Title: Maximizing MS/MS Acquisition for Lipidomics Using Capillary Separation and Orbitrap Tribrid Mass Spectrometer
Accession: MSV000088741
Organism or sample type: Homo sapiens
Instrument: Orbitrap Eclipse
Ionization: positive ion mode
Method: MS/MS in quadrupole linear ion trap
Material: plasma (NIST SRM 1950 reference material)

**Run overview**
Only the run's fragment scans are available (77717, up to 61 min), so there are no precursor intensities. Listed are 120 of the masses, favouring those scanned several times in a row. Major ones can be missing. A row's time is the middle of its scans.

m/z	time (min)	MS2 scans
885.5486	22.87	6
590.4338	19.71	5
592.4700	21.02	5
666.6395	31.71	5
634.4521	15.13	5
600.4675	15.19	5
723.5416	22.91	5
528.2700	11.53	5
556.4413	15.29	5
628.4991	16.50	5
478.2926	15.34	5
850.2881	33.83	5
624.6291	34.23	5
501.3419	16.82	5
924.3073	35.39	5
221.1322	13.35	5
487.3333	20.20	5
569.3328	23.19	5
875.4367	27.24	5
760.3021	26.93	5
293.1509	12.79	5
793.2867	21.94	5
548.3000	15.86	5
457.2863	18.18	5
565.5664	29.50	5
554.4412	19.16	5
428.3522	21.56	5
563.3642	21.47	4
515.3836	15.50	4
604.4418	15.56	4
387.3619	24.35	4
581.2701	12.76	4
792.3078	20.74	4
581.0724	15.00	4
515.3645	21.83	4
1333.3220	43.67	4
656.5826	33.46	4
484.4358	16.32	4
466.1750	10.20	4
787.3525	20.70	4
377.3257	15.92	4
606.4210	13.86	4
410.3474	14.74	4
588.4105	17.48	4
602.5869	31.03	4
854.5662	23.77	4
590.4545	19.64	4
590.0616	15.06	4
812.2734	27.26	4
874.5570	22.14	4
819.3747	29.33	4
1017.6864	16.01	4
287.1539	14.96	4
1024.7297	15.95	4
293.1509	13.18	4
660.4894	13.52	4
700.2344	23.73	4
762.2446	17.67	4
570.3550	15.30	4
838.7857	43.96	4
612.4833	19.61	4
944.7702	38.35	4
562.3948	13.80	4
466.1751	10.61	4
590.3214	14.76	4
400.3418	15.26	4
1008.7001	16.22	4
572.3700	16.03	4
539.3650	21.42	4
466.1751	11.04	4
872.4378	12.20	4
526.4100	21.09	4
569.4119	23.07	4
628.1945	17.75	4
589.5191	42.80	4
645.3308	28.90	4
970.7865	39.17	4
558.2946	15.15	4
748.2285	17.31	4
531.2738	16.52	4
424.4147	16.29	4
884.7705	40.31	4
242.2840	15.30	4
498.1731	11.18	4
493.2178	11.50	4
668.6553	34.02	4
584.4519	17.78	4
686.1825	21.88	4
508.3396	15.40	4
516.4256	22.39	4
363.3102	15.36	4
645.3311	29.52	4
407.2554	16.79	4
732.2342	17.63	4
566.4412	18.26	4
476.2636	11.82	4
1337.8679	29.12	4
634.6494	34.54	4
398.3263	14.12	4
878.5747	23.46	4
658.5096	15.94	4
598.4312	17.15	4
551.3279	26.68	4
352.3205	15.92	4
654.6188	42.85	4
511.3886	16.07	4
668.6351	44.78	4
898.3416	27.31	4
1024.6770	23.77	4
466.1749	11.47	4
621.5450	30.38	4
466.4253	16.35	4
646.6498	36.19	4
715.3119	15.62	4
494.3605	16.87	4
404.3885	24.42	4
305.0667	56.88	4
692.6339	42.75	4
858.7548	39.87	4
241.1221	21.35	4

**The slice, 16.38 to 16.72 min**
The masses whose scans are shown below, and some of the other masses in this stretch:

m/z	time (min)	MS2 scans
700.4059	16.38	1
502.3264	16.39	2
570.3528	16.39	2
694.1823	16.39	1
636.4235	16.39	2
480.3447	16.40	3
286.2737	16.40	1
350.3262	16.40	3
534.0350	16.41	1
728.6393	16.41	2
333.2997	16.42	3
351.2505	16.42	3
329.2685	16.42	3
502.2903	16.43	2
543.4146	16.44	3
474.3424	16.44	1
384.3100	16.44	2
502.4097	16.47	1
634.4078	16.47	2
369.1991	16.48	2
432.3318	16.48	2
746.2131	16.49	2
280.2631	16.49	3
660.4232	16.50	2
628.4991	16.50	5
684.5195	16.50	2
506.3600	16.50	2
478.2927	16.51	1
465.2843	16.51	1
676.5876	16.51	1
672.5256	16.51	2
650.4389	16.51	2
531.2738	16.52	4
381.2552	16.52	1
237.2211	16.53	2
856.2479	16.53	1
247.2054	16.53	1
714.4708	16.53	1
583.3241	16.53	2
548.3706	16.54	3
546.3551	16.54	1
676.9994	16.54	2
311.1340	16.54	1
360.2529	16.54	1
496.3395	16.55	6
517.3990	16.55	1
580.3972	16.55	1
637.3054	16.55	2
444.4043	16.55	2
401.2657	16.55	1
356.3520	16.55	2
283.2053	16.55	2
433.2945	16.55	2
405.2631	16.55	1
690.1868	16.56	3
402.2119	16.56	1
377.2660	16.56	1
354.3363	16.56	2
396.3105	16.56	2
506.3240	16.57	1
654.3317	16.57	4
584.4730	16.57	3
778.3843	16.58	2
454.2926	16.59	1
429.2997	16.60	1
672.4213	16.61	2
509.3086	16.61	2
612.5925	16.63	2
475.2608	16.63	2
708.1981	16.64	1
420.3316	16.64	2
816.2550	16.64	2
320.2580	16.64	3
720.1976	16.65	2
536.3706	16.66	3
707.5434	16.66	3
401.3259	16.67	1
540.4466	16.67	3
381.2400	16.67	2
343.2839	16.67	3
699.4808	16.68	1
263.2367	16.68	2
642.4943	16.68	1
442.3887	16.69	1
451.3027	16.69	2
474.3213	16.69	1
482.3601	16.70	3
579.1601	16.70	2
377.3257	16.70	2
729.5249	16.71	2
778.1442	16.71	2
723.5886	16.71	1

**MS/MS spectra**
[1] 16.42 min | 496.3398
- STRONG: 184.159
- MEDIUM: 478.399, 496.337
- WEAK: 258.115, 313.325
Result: Tentative composition C24H51NO7P+. Much of the strong signal is not assigned to this ion.

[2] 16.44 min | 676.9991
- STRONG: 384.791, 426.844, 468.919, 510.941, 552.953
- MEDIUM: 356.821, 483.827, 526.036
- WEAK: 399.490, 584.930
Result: Reads as inorganic or metal-containing ion.

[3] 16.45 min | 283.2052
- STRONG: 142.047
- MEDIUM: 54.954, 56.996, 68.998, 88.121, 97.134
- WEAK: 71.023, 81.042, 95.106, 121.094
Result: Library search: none. No confident formula.

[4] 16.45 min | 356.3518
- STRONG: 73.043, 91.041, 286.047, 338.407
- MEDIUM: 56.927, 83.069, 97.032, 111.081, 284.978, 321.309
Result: Tentative composition C22H46NO2+. Much of the strong signal is not assigned to this ion.

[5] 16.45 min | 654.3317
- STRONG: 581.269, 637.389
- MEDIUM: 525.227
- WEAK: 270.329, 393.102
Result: Tentative composition C33H54NO8P2+. A better scan would help confirm this.

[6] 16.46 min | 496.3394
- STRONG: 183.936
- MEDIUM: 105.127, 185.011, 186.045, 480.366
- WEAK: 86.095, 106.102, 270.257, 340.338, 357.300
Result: Tentative composition C24H51NO7P+. Much of the strong signal is not assigned to this ion.

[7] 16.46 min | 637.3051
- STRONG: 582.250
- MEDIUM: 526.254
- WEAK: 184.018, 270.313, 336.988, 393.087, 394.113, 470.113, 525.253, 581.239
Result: [M+Na]+ of C37H43FN2O5, probably CC(C)c1c(C(=O)Nc2ccccc2)c(-c2ccccc2)c(-c2ccc(F)cc2)n1CCC(O)CC(O)CC(=O)OC(C)(C)C.
Peak formulas, by exact mass: 582.250 C33H36FN2NaO5+• | 581.239 C33H35FN2NaO5+ (C4H8 lost) | 526.254 C31H37NNaO5+ | 393.087 C21H14FN2O5+
Candidates for C37H43FN2O5 [M+Na]+, with the chance of each: 0.72 CC(C)c1c(C(=O)Nc2ccccc2)c(-c2ccccc2)c(-c2ccc(F)cc2)n1CCC(O)CC(O)CC(=O)OC(C)(C)C | 0.28 something else

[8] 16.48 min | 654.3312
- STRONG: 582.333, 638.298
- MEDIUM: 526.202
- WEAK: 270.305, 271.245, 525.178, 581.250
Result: Tentative composition C33H54NO8P2+. A better scan would help confirm this.

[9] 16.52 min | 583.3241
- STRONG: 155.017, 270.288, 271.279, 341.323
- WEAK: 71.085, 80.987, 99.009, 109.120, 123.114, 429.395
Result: Tentative composition C27H52O11P+. A better scan would help confirm this. Much of the strong signal is not assigned to this ion.

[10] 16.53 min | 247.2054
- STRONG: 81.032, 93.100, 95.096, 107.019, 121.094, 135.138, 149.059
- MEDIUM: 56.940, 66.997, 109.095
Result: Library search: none. No confident formula.

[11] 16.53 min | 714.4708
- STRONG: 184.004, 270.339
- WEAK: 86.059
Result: Tentative composition C38H69NO9P+. A better scan would help confirm this.

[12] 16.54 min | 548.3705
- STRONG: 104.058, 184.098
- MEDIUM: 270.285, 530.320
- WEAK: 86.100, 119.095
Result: Tentative composition C28H55NO7P+. A better scan would help confirm this.

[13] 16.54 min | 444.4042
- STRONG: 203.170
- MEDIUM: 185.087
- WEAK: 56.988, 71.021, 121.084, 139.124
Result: Tentative composition C26H54NO4+. A better scan would help confirm this. Much of the strong signal is not assigned to this ion.

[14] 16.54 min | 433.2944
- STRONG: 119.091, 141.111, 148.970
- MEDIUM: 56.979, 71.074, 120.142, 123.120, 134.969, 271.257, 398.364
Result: Tentative composition C26H41O5+. A better scan would help confirm this. Much of the strong signal is not assigned to this ion.

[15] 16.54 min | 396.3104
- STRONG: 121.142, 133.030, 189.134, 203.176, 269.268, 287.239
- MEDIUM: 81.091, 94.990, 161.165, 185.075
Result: Tentative composition C23H42NO4+. A better scan would help confirm this. Much of the strong signal is not assigned to this ion.

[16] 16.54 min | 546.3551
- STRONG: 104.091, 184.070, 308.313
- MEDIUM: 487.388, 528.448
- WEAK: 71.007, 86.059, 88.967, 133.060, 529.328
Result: Tentative composition C28H53NO7P+.

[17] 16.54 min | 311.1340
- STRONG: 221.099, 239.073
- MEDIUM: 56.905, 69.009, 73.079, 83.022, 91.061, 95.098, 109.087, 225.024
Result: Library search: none. No confident formula.

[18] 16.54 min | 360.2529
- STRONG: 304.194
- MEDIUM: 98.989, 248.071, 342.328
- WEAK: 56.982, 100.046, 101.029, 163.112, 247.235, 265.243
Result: Tentative composition C22H34NO3+. Much of the strong signal is not assigned to this ion.

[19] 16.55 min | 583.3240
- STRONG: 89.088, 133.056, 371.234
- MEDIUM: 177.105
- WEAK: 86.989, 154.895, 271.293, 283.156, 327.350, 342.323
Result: Tentative composition C27H52O11P+. A better scan would help confirm this. Much of the strong signal is not assigned to this ion.

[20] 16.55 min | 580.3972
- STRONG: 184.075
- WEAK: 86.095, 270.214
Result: Likely formula C29H58NO8P ([M+H]+, ion C29H59NO8P+).
Peak formulas, by exact mass: 184.075 C12H10NO+

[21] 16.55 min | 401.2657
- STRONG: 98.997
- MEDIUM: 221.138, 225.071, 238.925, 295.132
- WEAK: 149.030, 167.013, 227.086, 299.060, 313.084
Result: The ion is C23H38NaO4+. This ion alone may not settle the call. Much of the strong signal is not assigned to this ion.

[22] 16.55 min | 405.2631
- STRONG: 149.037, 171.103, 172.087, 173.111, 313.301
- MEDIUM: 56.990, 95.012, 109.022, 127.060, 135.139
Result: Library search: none. No confident formula.

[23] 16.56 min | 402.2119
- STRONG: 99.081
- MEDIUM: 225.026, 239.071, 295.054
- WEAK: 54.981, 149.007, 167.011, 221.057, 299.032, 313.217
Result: Reads as siloxane background ion. A better scan would help confirm this.

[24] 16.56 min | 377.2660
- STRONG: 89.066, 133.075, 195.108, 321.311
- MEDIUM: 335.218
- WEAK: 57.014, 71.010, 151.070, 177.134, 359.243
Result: Tentative composition C21H38NaO4+. This ion alone may not settle the call.

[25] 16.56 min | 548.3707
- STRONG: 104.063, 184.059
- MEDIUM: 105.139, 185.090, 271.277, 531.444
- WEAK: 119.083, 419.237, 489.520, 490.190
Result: Tentatively the lipid LPC 20:2 (C28H54NO7P, [M+H]+). A better scan would help confirm this.
Peak formulas, by exact mass: 184.059 C8H10NO4+

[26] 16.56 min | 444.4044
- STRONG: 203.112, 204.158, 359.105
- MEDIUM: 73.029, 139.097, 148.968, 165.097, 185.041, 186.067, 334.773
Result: Tentative composition C26H54NO4+. Much of the strong signal is not assigned to this ion.

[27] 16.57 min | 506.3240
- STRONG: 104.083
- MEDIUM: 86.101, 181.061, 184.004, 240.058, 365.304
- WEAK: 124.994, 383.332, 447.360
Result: Tentative composition C25H49NO7P+.
Peak formulas, by exact mass: 365.304 C23H41O3+ | 181.061 C6H14O4P+

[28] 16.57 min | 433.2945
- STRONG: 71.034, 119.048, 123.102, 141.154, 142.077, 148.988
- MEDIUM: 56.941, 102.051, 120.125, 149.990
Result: Tentative composition C26H41O5+. Much of the strong signal is not assigned to this ion.

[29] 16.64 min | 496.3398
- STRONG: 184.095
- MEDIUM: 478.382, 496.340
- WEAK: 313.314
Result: The ion is C24H51NO7P+. A better scan would help confirm this.

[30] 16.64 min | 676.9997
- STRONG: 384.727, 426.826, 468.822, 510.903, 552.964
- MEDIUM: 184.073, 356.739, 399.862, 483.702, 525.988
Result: Reads as inorganic or metal-containing ion.

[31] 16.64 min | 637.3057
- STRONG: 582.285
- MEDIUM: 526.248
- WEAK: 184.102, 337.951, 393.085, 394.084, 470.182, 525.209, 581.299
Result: [M+Na]+ of C37H43FN2O5; best candidate, uncertain: CC(C)c1c(C(=O)Nc2ccccc2)c(-c2ccccc2)c(-c2ccc(F)cc2)n1CCC(O)CC(O)CC(=O)OC(C)(C)C. A better scan would help confirm this.
Peak formulas, by exact mass: 394.084 C23H14FNNaO3+ | 393.085 C19H15FN2NaO5+
Candidates for C37H43FN2O5 [M+Na]+, with the chance of each: 0.66 CC(C)c1c(C(=O)Nc2ccccc2)c(-c2ccccc2)c(-c2ccc(F)cc2)n1CCC(O)CC(O)CC(=O)OC(C)(C)C | 0.34 something else

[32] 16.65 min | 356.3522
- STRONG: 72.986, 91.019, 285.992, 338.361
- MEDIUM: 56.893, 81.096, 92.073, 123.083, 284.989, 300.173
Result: Tentative composition C22H46NO2+. Much of the strong signal is not assigned to this ion.

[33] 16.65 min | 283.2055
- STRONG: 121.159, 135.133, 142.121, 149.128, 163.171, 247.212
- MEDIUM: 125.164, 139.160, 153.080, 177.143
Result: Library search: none. No confident formula.

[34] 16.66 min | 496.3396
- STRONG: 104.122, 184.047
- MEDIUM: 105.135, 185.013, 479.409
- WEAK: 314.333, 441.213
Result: Tentative composition C24H51NO7P+. A better scan would help confirm this. Much of the strong signal is not assigned to this ion.

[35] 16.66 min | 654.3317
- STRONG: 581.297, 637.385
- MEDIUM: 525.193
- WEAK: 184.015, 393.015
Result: Tentative composition C33H54NO8P2+. A better scan would help confirm this. Much of the strong signal is not assigned to this ion.

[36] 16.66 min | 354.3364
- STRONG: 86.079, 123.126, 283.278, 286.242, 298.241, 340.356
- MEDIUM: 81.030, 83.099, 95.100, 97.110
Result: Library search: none. No confident formula.

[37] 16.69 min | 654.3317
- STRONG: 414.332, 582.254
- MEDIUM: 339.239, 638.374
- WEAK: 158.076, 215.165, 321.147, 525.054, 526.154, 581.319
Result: Tentative composition C33H54NO8P2+. A better scan would help confirm this.

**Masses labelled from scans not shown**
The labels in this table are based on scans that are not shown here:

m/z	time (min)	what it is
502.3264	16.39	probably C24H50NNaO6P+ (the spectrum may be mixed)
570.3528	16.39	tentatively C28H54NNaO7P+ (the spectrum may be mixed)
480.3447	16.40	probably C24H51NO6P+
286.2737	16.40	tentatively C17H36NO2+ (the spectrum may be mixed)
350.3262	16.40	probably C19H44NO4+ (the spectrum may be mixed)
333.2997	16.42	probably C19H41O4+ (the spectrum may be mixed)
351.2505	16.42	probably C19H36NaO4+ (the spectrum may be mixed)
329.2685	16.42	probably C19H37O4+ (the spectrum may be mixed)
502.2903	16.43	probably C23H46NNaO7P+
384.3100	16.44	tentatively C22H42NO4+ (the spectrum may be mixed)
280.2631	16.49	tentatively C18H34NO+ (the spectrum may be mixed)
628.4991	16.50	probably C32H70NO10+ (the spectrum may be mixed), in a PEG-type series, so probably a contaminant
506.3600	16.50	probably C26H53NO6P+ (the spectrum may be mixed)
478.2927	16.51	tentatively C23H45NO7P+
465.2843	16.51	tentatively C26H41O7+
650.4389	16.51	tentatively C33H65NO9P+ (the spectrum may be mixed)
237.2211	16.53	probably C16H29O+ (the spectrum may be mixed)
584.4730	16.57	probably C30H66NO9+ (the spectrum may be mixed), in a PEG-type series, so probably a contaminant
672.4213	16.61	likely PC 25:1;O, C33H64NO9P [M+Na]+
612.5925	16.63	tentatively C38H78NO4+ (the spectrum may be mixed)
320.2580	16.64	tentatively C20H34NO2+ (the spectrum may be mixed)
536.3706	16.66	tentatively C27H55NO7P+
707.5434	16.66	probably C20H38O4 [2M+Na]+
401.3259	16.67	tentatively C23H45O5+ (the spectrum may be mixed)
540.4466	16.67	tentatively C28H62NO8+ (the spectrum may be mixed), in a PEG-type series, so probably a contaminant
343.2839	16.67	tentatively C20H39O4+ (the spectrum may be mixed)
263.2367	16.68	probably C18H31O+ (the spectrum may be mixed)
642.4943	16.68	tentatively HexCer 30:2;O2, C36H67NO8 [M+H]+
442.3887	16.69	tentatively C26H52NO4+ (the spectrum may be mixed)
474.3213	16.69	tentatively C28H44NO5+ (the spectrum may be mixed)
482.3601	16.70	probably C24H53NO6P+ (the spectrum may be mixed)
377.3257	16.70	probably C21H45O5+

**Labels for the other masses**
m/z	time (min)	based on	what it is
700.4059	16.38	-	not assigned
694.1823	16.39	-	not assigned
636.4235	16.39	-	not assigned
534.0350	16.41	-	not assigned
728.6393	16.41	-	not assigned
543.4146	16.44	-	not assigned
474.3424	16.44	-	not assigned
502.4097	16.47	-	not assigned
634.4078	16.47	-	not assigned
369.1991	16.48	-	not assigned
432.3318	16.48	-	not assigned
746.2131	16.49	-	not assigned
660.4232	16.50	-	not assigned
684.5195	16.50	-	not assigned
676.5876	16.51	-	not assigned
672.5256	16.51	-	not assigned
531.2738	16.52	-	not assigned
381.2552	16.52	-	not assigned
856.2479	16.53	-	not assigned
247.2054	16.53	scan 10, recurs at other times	not assigned (perhaps background, or a peak's tail)
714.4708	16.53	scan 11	tentatively C38H69NO9P+
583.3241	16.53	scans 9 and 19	tentatively C27H52O11P+ (the spectrum may be mixed)
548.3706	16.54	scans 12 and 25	tentatively LPC 20:2, C28H54NO7P [M+H]+
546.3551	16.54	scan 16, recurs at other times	tentatively C28H53NO7P+ (perhaps background, or a peak's tail)
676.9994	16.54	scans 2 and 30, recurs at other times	probably an inorganic or metal-containing ion (perhaps background, or a peak's tail)
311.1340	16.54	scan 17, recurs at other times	not assigned (perhaps background, or a peak's tail)
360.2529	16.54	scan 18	tentatively C22H34NO3+ (the spectrum may be mixed)
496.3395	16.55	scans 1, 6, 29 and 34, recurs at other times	tentatively C24H51NO7P+ (the spectrum may be mixed) (perhaps background, or a peak's tail)
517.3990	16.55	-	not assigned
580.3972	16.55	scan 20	probably C29H58NO8P [M+H]+
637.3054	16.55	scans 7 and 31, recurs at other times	likely CC(C)c1c(C(=O)Nc2ccccc2)c(-c2ccccc2)c(-c2ccc(F)cc2)n1CCC(O)CC(O)CC(=O)OC(C)(C)C, C37H43FN2O5 [M+Na]+ (perhaps background, or a peak's tail)
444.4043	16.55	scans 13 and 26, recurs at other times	tentatively C26H54NO4+ (the spectrum may be mixed) (perhaps background, or a peak's tail)
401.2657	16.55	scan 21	probably C23H38NaO4+ (the spectrum may be mixed)
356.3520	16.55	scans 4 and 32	tentatively C22H46NO2+ (the spectrum may be mixed)
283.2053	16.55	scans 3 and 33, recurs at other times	not assigned (perhaps background, or a peak's tail)
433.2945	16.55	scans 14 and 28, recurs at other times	tentatively C26H41O5+ (the spectrum may be mixed) (perhaps background, or a peak's tail)
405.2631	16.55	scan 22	not assigned
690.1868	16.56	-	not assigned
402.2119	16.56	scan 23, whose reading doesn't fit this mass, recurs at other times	not assigned (perhaps background, or a peak's tail)
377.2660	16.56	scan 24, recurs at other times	tentatively C21H38NaO4+ (perhaps background, or a peak's tail)
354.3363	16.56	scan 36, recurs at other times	not assigned (perhaps background, or a peak's tail)
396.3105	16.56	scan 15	tentatively C23H42NO4+ (the spectrum may be mixed)
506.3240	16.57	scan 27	tentatively C25H49NO7P+
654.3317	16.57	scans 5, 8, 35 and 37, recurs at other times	tentatively C33H54NO8P2+ (perhaps background, or a peak's tail)
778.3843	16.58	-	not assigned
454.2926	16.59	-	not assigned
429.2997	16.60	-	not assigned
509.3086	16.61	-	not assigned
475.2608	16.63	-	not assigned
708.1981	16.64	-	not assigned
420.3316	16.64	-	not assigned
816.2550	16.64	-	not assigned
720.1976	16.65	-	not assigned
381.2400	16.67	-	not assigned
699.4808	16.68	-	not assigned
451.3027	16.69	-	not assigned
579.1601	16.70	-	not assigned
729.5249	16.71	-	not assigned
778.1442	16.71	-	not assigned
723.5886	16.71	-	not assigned